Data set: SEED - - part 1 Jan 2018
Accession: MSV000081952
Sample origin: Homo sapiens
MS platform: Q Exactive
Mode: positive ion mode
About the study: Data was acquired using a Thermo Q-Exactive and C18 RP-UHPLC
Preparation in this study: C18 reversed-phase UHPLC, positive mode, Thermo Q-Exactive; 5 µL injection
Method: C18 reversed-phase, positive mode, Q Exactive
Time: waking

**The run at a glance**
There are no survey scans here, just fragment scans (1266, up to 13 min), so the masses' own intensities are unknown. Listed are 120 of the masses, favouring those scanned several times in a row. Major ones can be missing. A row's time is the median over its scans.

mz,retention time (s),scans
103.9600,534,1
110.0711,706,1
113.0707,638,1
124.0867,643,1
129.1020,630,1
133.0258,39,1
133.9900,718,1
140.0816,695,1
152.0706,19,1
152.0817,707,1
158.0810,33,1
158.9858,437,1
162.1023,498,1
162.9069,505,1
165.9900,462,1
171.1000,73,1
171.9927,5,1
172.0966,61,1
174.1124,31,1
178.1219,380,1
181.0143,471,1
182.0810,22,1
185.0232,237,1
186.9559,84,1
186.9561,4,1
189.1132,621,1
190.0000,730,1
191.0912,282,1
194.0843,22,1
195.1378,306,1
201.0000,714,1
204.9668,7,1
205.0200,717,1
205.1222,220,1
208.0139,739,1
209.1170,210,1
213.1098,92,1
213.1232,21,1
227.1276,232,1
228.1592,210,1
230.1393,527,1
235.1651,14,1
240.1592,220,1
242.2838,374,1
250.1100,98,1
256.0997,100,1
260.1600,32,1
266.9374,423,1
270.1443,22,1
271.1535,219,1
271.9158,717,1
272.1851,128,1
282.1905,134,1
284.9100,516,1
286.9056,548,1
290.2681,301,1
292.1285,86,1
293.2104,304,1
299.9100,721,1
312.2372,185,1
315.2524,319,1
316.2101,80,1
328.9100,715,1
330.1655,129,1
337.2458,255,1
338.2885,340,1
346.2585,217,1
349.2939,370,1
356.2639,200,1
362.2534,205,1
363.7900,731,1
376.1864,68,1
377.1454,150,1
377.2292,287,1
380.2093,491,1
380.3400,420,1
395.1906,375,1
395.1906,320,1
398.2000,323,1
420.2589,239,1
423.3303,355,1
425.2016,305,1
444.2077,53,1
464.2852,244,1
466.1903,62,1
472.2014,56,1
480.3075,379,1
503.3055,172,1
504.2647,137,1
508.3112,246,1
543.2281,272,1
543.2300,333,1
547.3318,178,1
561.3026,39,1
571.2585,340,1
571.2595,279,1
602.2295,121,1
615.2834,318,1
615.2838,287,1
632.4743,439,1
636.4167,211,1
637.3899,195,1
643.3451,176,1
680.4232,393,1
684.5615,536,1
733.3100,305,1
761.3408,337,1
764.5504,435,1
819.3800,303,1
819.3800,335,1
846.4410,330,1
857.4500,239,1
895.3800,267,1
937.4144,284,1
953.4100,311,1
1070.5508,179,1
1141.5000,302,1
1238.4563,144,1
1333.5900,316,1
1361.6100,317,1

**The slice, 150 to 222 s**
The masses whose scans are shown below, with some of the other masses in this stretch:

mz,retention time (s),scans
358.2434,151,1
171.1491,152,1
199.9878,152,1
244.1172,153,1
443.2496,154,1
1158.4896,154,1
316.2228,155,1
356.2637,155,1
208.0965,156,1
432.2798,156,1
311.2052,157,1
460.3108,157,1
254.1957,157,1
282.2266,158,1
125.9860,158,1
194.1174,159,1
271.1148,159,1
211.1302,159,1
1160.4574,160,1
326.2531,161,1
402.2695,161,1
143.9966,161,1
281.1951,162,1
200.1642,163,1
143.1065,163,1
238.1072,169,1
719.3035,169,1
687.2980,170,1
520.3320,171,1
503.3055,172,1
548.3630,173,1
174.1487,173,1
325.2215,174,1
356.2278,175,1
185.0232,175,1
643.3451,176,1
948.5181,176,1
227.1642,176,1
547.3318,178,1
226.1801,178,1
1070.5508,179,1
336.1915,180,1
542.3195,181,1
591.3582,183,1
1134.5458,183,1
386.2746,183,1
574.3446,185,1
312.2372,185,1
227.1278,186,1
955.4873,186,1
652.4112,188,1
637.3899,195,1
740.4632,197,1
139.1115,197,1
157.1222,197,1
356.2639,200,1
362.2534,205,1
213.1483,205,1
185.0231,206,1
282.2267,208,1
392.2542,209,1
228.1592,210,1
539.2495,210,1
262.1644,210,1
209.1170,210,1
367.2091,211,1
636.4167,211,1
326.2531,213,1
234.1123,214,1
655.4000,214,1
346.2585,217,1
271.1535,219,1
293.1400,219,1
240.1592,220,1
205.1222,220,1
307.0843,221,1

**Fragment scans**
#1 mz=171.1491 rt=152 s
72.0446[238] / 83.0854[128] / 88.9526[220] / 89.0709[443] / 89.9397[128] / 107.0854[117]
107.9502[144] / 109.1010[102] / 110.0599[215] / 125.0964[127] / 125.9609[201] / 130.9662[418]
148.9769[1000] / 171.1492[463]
Tentative composition C9H19N2O+. Much of the strong signal is not assigned to this ion.

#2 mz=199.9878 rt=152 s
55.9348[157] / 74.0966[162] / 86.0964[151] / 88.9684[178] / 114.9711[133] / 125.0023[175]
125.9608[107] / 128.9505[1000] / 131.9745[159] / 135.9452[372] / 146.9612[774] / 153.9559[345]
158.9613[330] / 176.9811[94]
Likely inorganic or metal-containing ion.

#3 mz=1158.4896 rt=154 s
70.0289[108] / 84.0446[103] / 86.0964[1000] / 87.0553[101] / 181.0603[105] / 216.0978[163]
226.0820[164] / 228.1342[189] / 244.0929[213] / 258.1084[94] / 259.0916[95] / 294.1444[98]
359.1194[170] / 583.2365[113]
Low-mass fragments fit 87.0553 C3H7N2O+, 86.0964 C5H12N+, 84.0446 C4H6NO+, 70.0289 C3H4NO+. Possible markers: 86.0964 (leucine or isoleucine immonium).

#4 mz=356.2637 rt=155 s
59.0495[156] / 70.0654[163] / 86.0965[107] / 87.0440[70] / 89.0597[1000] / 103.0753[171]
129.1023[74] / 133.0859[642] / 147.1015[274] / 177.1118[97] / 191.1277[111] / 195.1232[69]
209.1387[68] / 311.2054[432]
Tentative composition C16H38NO7+. Class: Organooxygen compounds.
Assigned peaks:
  59.0495 C3H7O+
  87.0440 C4H7O2+
  89.0597 C4H9O2+
  103.0753 C5H11O2+
  133.0859 C6H13O3+
  147.1015 C7H15O3+
  177.1118 C8H17O4+
  191.1277 C9H19O4+
  195.1232 C8H19O5+ (loss of C8H19NO2)
  209.1387 C9H21O5+ (loss of C7H17NO2)
  311.2054 C14H31O7+ (loss of C2H7N)

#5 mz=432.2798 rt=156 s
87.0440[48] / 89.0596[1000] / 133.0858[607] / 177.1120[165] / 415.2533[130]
[M+NH4]+ of C18H38O10, probably Nonaethylene glycol, OCCOCCOCCOCCOCCOCCOCCOCCOCCO. Class: Organooxygen compounds.
Assigned peaks:
  87.0440 C4H7O2+
  89.0596 C4H9O2+
  133.0858 C6H13O3+
  177.1120 C8H17O4+
  415.2533 C18H39O10+ (loss of NH3)
Structure candidates for C18H38O10 [M+NH4]+, most likely first:
  88% Nonaethylene glycol, OCCOCCOCCOCCOCCOCCOCCOCCOCCO
  12% none of these

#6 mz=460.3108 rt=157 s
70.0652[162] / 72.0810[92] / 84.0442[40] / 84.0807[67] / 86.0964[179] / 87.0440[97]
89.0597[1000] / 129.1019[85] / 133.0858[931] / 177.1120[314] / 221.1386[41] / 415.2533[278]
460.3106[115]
Tentatively PEG-10EO, CCOCCOCCOCCOCCOCCOCCOCCOCCOCCO (C20H42O10, [M+NH4]+). Class: Organooxygen compounds.
Assigned peaks:
  87.0440 C4H7O2+
  89.0597 C4H9O2+
  133.0858 C6H13O3+
  177.1120 C8H17O4+
  221.1386 C10H21O5+
  415.2533 C18H39O10+ (loss of C2H7N)
  460.3106 C20H46NO10+ precursor
Structure candidates for C20H42O10 [M+NH4]+, most likely first:
  52% PEG-10EO, CCOCCOCCOCCOCCOCCOCCOCCOCCOCCO
  48% none of these

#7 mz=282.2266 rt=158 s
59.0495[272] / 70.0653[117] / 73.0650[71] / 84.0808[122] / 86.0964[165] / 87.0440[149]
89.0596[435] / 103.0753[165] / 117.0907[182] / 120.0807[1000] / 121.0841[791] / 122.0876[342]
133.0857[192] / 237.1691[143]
Tentative composition C13H32NO5+. This scan alone may not settle the call.
Assigned peaks:
  59.0495 C3H7O+
  73.0650 C4H9O+
  87.0440 C4H7O2+
  89.0596 C4H9O2+
  103.0753 C5H11O2+
  117.0907 C6H13O2+
  133.0857 C6H13O3+
  237.1691 C11H25O5+ (loss of C2H7N)

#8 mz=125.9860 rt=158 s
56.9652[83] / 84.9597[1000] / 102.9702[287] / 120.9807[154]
Likely calcium adduct ion: CaC3H4NO2+.

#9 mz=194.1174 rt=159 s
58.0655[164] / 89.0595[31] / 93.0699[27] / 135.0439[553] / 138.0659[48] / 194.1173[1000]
Tentatively (4-carboxyphenyl)methyl-trimethylazanium, C[N+](C)(C)Cc1ccc(C(=O)O)cc1 (C11H16NO2, [M]+).
Assigned peaks:
  58.0655 C3H8N+ (loss of C8H8O2)
  93.0699 C7H9+ (loss of C4H7NO2)
  135.0439 C8H7O2+ (loss of C3H9N)
  194.1173 C11H16NO2+ precursor
Structure candidates for C11H16NO2 [M]+, most likely first:
  56% (4-carboxyphenyl)methyl-trimethylazanium, C[N+](C)(C)Cc1ccc(C(=O)O)cc1
  6% (3-carboxyphenyl)methyl-trimethylazanium, C[N+](C)(C)Cc1cccc(C(=O)O)c1
  38% none of these

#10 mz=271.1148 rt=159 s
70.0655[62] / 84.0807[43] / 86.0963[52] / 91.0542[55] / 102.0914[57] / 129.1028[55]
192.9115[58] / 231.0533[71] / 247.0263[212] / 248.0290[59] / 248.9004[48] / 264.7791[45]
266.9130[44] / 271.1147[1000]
Low-mass fragments fit 102.0914 C5H12NO+, 91.0542 C7H7+, 86.0963 C5H12N+, 84.0807 C5H10N+, 70.0655 C4H8N+. Possible markers: 91.0542 (benzyl or tropylium), 86.0963 (leucine or isoleucine immonium), 84.0807 (lysine or pipecolate immonium).

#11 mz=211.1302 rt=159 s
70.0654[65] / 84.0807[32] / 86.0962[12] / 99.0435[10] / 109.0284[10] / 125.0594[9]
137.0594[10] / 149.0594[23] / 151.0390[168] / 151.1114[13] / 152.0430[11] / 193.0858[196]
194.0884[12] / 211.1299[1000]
Low-mass fragments fit 86.0962 C5H12N+.

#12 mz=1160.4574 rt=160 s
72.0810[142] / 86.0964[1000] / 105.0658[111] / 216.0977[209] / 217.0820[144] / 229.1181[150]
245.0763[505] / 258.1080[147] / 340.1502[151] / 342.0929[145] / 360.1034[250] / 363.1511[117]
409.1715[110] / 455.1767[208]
Low-mass fragments fit 105.0658 C3H9N2O2+, 86.0964 C5H12N+, 72.0810 C4H10N+. Possible markers: 86.0964 (leucine or isoleucine immonium).

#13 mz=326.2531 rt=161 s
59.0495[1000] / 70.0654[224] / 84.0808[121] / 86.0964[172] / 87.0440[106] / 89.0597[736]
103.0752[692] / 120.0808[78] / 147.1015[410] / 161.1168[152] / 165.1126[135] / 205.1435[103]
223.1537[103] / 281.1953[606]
Tentative composition C15H36NO6+.
Assigned peaks:
  59.0495 C3H7O+
  87.0440 C4H7O2+
  89.0597 C4H9O2+
  103.0752 C5H11O2+
  147.1015 C7H15O3+
  161.1168 C8H17O3+
  165.1126 C7H17O4+ (loss of C8H19NO2)
  223.1537 C10H23O5+ (loss of C5H13NO)
  281.1953 C13H29O6+ (loss of C2H7N)

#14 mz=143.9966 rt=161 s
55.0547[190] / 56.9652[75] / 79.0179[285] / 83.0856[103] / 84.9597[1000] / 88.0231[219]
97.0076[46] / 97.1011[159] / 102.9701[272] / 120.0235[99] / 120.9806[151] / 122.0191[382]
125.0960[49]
Likely inorganic or metal-containing ion. This scan alone may not settle the call.

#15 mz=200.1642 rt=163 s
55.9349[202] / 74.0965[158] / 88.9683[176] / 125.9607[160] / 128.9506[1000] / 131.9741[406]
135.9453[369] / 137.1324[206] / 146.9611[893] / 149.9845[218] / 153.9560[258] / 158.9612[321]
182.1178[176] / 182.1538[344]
Tentative composition C11H22NO2+. This spectrum alone may not be enough to confirm it. Much of the strong signal is not assigned to this ion.

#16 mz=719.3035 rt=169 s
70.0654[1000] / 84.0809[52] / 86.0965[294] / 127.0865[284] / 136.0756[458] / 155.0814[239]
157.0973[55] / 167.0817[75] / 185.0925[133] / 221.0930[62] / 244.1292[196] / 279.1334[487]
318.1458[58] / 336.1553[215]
C36H43N6O10+; most likely C36H42N6O10 as [M+H]+. No structure assigned. Class: Polypeptides.
Assigned peaks:
  70.0654 C4H8N+
  84.0809 C5H10N+
  86.0965 C5H12N+
  127.0865 C6H11N2O+
  136.0756 C8H10NO+
  155.0814 C7H11N2O2+
  157.0973 C7H13N2O2+
  167.0817 C8H11N2O2+
  185.0925 C8H13N2O3+
  221.0930 C11H13N2O3+
  244.1292 C10H18N3O4+
  279.1334 C14H19N2O4+
  336.1553 C16H22N3O5+
Structure candidates for C36H42N6O10 [M+H]+, most likely first:
  21% NC(Cc1ccc(O)cc1)C(=O)NCC(=O)NC(Cc1ccc(O)cc1)C(=O)NCC(=O)N1CCCC1C(=O)NC(Cc1ccc(O)cc1)C(=O)O (in silico)
  79% none of these

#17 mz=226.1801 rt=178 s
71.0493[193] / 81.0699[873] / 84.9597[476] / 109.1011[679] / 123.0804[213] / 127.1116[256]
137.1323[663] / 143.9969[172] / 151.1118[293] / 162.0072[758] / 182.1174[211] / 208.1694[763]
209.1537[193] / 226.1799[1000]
Ion formula C13H24NO2+; adduct and structure open.
Assigned peaks:
  71.0493 C4H7O+ (loss of C9H17NO)
  81.0699 C6H9+ (loss of C7H15NO2)
  109.1011 C8H13+ (loss of C5H11NO2)
  123.0804 C8H11O+ (loss of C5H13NO)
  127.1116 C8H15O+ (loss of C5H9NO)
  137.1323 C10H17+ (loss of C3H7NO2)
  151.1118 C10H15O+ (loss of C3H9NO)
  182.1174 C10H16NO2+ (loss of C3H8)
  208.1694 C13H22NO+ (loss of H2O)
  209.1537 C13H21O2+ (loss of NH3)
  226.1799 C13H24NO2+ precursor

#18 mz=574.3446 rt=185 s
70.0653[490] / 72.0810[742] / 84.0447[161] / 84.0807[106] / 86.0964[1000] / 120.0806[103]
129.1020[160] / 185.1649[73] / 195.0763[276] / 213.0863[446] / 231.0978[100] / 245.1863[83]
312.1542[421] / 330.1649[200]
Low-mass fragments fit 129.1020 C6H13N2O+, 120.0806 C8H10N+, 86.0964 C5H12N+, 84.0807 C5H10N+, 84.0447 C4H6NO+, 72.0810 C4H10N+, 70.0653 C4H8N+. Possible markers: 86.0964 (leucine or isoleucine immonium), 84.0447 (glutamate or glutamine fragment), 70.0653 (proline immonium).

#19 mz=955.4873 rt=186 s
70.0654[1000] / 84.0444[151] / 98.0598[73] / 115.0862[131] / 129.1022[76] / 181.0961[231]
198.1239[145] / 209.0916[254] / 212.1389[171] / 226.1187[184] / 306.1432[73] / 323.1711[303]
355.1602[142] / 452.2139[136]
Low-mass fragments fit 129.1022 C6H13N2O+, 115.0862 C5H11N2O+, 84.0444 C4H6NO+, 70.0654 C4H8N+. Possible markers: 84.0444 (glutamate or glutamine fragment), 70.0654 (proline immonium).

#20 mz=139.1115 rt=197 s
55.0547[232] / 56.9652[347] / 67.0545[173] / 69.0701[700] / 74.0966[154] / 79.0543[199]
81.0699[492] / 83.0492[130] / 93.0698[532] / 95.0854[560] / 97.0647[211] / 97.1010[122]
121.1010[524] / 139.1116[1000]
Ion formula C9H15O+; adduct and structure open.
Assigned peaks:
  55.0547 C4H7+ (loss of C5H8O)
  67.0545 C5H7+ (loss of C4H8O)
  69.0701 C5H9+ (loss of C4H6O)
  79.0543 C6H7+ (loss of C3H8O)
  81.0699 C6H9+ (loss of C3H6O)
  83.0492 C5H7O+ (loss of C4H8)
  93.0698 C7H9+ (loss of C2H6O)
  95.0854 C7H11+ (loss of C2H4O)
  97.0647 C6H9O+ (loss of C3H6)
  97.1010 C7H13+ (loss of C2H2O)
  121.1010 C9H13+ (loss of H2O)
  139.1116 C9H15O+ precursor

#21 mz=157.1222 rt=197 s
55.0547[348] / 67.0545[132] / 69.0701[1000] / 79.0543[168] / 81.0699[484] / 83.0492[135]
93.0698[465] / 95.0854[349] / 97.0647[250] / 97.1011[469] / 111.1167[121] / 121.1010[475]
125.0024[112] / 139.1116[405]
[M+H]+ of C9H16O2; a weak lead is Delta-nonalactone, CCCCC1CCCC(=O)O1 or something close to it. Class: Lactones.
Assigned peaks:
  55.0547 C4H7+ (loss of C5H10O2)
  67.0545 C5H7+ (loss of C4H10O2)
  69.0701 C5H9+ (loss of C4H8O2)
  79.0543 C6H7+
  81.0699 C6H9+ (loss of C3H8O2)
  83.0492 C5H7O+ (loss of C4H10O)
  93.0698 C7H9+
  95.0854 C7H11+ (loss of C2H6O2)
  97.0647 C6H9O+ (loss of C3H8O)
  97.1011 C7H13+ (loss of C2H4O2)
  111.1167 C8H15+ (loss of CH2O2)
  121.1010 C9H13+ (loss of 2 H2O)
  139.1116 C9H15O+ (loss of H2O)
Structure candidates for C9H16O2 [M+H]+, most likely first:
  28% Delta-nonalactone, CCCCC1CCCC(=O)O1
  14% -Nonanolactone, CCCCCC1CCC(=O)O1
  5% 3-Methyl-4-octanolide, CCCCC1OC(=O)CC1C
  3% 4-Hydroxynonenal, CCCCCC(O)C=CC=O
  50% none of these

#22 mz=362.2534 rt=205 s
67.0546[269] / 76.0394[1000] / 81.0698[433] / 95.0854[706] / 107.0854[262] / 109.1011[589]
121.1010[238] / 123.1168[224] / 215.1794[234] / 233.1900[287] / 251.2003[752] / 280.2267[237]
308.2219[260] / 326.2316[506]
C18H36NO6+; most likely C18H35NO6 as [M+H]+. No structure assigned. Class: Carboxylic acids and derivatives.
Assigned peaks:
  67.0546 C5H7+
  76.0394 C2H6NO2+
  81.0698 C6H9+
  95.0854 C7H11+
  107.0854 C8H11+
  109.1011 C8H13+
  121.1010 C9H13+
  123.1168 C9H15+
  215.1794 C16H23+
  233.1900 C16H25O+
  251.2003 C16H27O2+
  280.2267 C17H30NO2+
  308.2219 C18H30NO3+ (loss of 3 H2O)
  326.2316 C18H32NO4+ (loss of 2 H2O)
Structure candidates for C18H35NO6 [M+H]+, most likely first:
  16% O=C(O)CNC(=O)CCCCCCCC(O)C(O)CCCCCCO (in silico)
  84% none of these

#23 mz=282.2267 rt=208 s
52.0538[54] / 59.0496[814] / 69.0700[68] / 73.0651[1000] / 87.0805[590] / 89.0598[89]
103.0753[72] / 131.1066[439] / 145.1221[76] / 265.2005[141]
C13H32NO5+; most likely C13H28O5 as [M+NH4]+. No structure assigned. Class: Organooxygen compounds.
Assigned peaks:
  59.0496 C3H7O+
  69.0700 C5H9+
  73.0651 C4H9O+
  87.0805 C5H11O+
  89.0598 C4H9O2+
  103.0753 C5H11O2+
  131.1066 C7H15O2+
  145.1221 C8H17O2+
  265.2005 C13H29O5+ (loss of NH3)
Structure candidates for C13H28O5 [M+NH4]+, most likely first:
  13% 3-[3-[3-(3-methoxypropoxy)propoxy]propoxy]propan-1-ol, COCCCOCCCOCCCOCCCO
  5% CCOCCOCCCOCCCOCCOC (in silico)
  3% COCCCOCCCOCCCOCCOC (in silico)
  79% none of these

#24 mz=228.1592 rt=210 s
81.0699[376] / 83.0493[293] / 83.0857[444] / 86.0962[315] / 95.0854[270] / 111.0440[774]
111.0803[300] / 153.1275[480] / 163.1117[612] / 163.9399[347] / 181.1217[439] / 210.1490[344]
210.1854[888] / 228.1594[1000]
Ion formula C12H22NO3+; adduct and structure open.
Assigned peaks:
  81.0699 C6H9+ (loss of C6H13NO3)
  83.0493 C5H7O+ (loss of C7H15NO2)
  83.0857 C6H11+ (loss of C6H11NO3)
  95.0854 C7H11+ (loss of C5H11NO3)
  111.0440 C6H7O2+ (loss of C6H15NO)
  111.0803 C7H11O+ (loss of C5H11NO2)
  153.1275 C10H17O+ (loss of C2H5NO2)
  163.1117 C11H15O+
  181.1217 C11H17O2+ (loss of CH5NO)
  210.1490 C12H20NO2+ (loss of H2O)
  228.1594 C12H22NO3+ precursor

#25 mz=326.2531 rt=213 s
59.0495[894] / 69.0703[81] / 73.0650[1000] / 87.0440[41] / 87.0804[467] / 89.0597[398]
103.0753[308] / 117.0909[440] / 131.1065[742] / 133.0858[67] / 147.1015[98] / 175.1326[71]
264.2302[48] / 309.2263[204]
C15H36NO6+; most likely C15H32O6 as [M+NH4]+. No structure assigned. Class: Organooxygen compounds.
Assigned peaks:
  59.0495 C3H7O+
  69.0703 C5H9+
  73.0650 C4H9O+
  87.0440 C4H7O2+
  87.0804 C5H11O+
  89.0597 C4H9O2+
  103.0753 C5H11O2+
  117.0909 C6H13O2+
  131.1065 C7H15O2+
  133.0858 C6H13O3+
  147.1015 C7H15O3+
  175.1326 C9H19O3+
  309.2263 C15H33O6+ (loss of NH3)
Structure candidates for C15H32O6 [M+NH4]+, most likely first:
  44% CCCOCCOCCOCCOCCOCCOCC
  56% none of these

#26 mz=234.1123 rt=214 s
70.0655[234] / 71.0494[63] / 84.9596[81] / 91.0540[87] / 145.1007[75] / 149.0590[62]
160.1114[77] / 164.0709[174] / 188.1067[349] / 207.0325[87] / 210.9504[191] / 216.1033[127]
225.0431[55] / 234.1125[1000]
Ion formula C13H16NO3+; adduct and structure open.
Assigned peaks:
  70.0655 C4H8N+ (loss of C9H8O3)
  71.0494 C4H7O+ (loss of C9H9NO2)
  91.0540 C7H7+ (loss of C6H9NO3)
  145.1007 C11H13+ (loss of C2H3NO3)
  149.0590 C9H9O2+ (loss of C4H7NO)
  160.1114 C11H14N+ (loss of C2H2O3)
  164.0709 C9H10NO2+ (loss of C4H6O)
  188.1067 C12H14NO+ (loss of CH2O2)
  234.1125 C13H16NO3+ precursor

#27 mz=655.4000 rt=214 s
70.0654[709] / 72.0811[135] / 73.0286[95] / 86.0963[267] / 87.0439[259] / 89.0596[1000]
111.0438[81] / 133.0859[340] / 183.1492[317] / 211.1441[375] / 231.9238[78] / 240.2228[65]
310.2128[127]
Tentative composition C31H55N6O9+. This scan alone may not settle the call.
Assigned peaks:
  70.0654 C4H8N+
  72.0811 C4H10N+
  73.0286 C3H5O2+
  86.0963 C5H12N+
  87.0439 C4H7O2+
  111.0438 C6H7O2+
  183.1492 C10H19N2O+
  211.1441 C11H19N2O2+
  310.2128 C16H28N3O3+

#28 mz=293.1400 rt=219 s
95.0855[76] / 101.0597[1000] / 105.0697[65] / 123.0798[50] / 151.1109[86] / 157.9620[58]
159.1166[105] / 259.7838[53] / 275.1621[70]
Low-mass fragments fit 159.1166 C12H15+, 105.0697 C8H9+, 101.0597 C5H9O2+, 95.0855 C7H11+. Ranked ion formulas (unconfirmed): C13H25O5S+, score 0.24.

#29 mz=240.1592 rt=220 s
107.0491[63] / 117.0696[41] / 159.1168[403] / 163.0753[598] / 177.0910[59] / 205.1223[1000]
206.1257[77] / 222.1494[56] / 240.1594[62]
[M+NH4]+ of C13H18O3, probably 2-Hydroxyibuprofen, CC(C(=O)O)c1ccc(CC(C)(C)O)cc1. Class: Phenylpropanoic acids.
Assigned peaks:
  107.0491 C7H7O+ (loss of C6H15NO2)
  117.0696 C9H9+
  159.1168 C12H15+
  163.0753 C10H11O2+
  177.0910 C11H13O2+
  205.1223 C13H17O2+ (loss of H2O + NH3)
  222.1494 C13H20NO2+ (loss of H2O)
  240.1594 C13H22NO3+ precursor
Structure candidates for C13H18O3 [M+NH4]+, most likely first:
  82% 2-Hydroxyibuprofen, CC(C(=O)O)c1ccc(CC(C)(C)O)cc1
  18% none of these

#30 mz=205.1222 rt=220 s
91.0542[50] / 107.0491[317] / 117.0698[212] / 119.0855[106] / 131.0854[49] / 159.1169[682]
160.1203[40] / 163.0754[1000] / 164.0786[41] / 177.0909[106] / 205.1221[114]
Comes out with scan 29, and the two masses fit one molecule, C13H18O3, as [M+NH4]+ there and [M+H-H2O]+ here. So this ion is probably C13H17O2+.
Assigned peaks:
  91.0542 C7H7+ (loss of C6H10O2)
  107.0491 C7H7O+ (loss of C6H10O)
  117.0698 C9H9+ (loss of C4H8O2)
  119.0855 C9H11+ (loss of C4H6O2)
  131.0854 C10H11+ (loss of C3H6O2)
  159.1169 C12H15+ (loss of CH2O2)
  163.0754 C10H11O2+ (loss of C3H6)
  177.0909 C11H13O2+ (loss of C2H4)
  205.1221 C13H17O2+ precursor

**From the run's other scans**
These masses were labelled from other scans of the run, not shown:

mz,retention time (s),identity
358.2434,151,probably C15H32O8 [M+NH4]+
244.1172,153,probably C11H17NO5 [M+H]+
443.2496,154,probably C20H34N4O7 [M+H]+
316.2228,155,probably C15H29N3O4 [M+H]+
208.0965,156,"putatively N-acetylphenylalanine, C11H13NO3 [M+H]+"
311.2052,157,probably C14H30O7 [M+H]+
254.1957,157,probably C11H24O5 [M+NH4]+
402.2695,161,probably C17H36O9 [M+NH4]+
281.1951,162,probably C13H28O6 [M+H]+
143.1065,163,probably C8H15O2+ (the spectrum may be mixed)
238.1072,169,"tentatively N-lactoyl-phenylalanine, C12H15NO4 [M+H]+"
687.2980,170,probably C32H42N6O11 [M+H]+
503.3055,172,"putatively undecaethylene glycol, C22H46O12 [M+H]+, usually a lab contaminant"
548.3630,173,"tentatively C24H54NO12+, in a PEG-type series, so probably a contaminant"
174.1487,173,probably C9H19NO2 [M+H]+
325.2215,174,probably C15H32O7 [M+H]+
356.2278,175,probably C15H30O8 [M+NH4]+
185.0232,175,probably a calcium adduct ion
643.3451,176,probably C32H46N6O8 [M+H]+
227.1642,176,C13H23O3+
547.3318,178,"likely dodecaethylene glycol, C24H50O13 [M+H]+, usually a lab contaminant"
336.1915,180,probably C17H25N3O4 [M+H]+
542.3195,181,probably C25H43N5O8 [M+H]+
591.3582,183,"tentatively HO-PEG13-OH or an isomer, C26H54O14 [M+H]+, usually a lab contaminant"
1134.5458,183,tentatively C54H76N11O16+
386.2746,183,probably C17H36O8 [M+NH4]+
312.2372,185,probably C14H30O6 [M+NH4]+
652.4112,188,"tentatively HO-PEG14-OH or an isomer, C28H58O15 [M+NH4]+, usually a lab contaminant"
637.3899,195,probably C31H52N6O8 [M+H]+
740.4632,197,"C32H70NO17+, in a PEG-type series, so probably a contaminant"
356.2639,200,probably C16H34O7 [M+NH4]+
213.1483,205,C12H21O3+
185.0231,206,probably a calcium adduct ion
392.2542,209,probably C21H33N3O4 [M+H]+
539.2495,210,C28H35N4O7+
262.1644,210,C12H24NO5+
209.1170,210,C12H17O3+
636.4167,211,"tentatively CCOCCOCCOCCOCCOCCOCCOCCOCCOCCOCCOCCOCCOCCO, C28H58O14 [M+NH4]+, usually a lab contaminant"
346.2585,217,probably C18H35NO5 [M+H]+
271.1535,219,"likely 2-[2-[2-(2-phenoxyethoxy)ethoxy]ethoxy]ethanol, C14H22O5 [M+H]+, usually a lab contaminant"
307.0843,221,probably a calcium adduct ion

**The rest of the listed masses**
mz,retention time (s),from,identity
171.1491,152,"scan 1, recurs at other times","tentatively C9H19N2O+ (the spectrum may be mixed) (perhaps background, or a peak's tail)"
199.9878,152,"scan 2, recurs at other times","probably an inorganic or metal-containing ion (perhaps background, or a peak's tail)"
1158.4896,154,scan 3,unassigned
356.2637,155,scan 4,tentatively C16H38NO7+
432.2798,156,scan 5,"likely Nonaethylene glycol, C18H38O10 [M+NH4]+, usually a lab contaminant"
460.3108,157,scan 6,"tentatively PEG-10EO, C20H42O10 [M+NH4]+, usually a lab contaminant"
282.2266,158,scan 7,tentatively C13H32NO5+
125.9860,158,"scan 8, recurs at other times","probably a calcium adduct ion (perhaps background, or a peak's tail)"
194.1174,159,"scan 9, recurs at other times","tentatively (4-carboxyphenyl)methyl-trimethylazanium, C11H16NO2 [M]+, usually a lab contaminant (perhaps background, or a peak's tail)"
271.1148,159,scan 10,unassigned
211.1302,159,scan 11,unassigned
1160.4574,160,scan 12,unassigned
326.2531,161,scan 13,tentatively C15H36NO6+
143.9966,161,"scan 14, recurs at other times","probably an inorganic or metal-containing ion (perhaps background, or a peak's tail)"
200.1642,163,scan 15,tentatively C11H22NO2+ (the spectrum may be mixed)
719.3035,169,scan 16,probably C36H42N6O10 [M+H]+
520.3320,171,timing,"probably [M+NH4]+ of the molecule that gives 503.3055 (putatively undecaethylene glycol), usually a lab contaminant"
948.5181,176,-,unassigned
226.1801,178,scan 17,C13H24NO2+
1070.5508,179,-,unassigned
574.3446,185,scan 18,unassigned
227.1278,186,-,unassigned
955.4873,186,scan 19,unassigned
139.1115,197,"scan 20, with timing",probably [M+H-H2O]+ of the molecule that gives 157.1222 (tentatively Delta-nonalactone or an isomer)
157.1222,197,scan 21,"tentatively Delta-nonalactone or an isomer, C9H16O2 [M+H]+"
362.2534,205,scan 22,probably C18H35NO6 [M+H]+
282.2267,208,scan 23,probably C13H28O5 [M+NH4]+
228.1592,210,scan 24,C12H22NO3+
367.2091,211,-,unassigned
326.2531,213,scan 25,probably C15H32O6 [M+NH4]+
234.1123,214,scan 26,C13H16NO3+
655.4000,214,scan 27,tentatively C31H55N6O9+
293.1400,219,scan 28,unassigned
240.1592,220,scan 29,"likely 2-Hydroxyibuprofen, C13H18O3 [M+NH4]+"
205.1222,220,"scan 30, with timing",probably [M+H-H2O]+ of the molecule that gives 240.1592 (likely 2-Hydroxyibuprofen)

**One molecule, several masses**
- At 172 s, 2 masses probably come from one molecule, putatively undecaethylene glycol (C22H46O12), usually a lab contaminant: 503.3055 [M+H]+ and 520.3320 [M+NH4]+.
- At 197 s, 2 masses probably come from one molecule, tentatively Delta-nonalactone or an isomer (C9H16O2): 157.1222 [M+H]+ and 139.1115 [M+H-H2O]+.
- At 220 s, 2 masses probably come from one molecule, likely 2-Hydroxyibuprofen (C13H18O3): 240.1592 [M+NH4]+ and 205.1222 [M+H-H2O]+.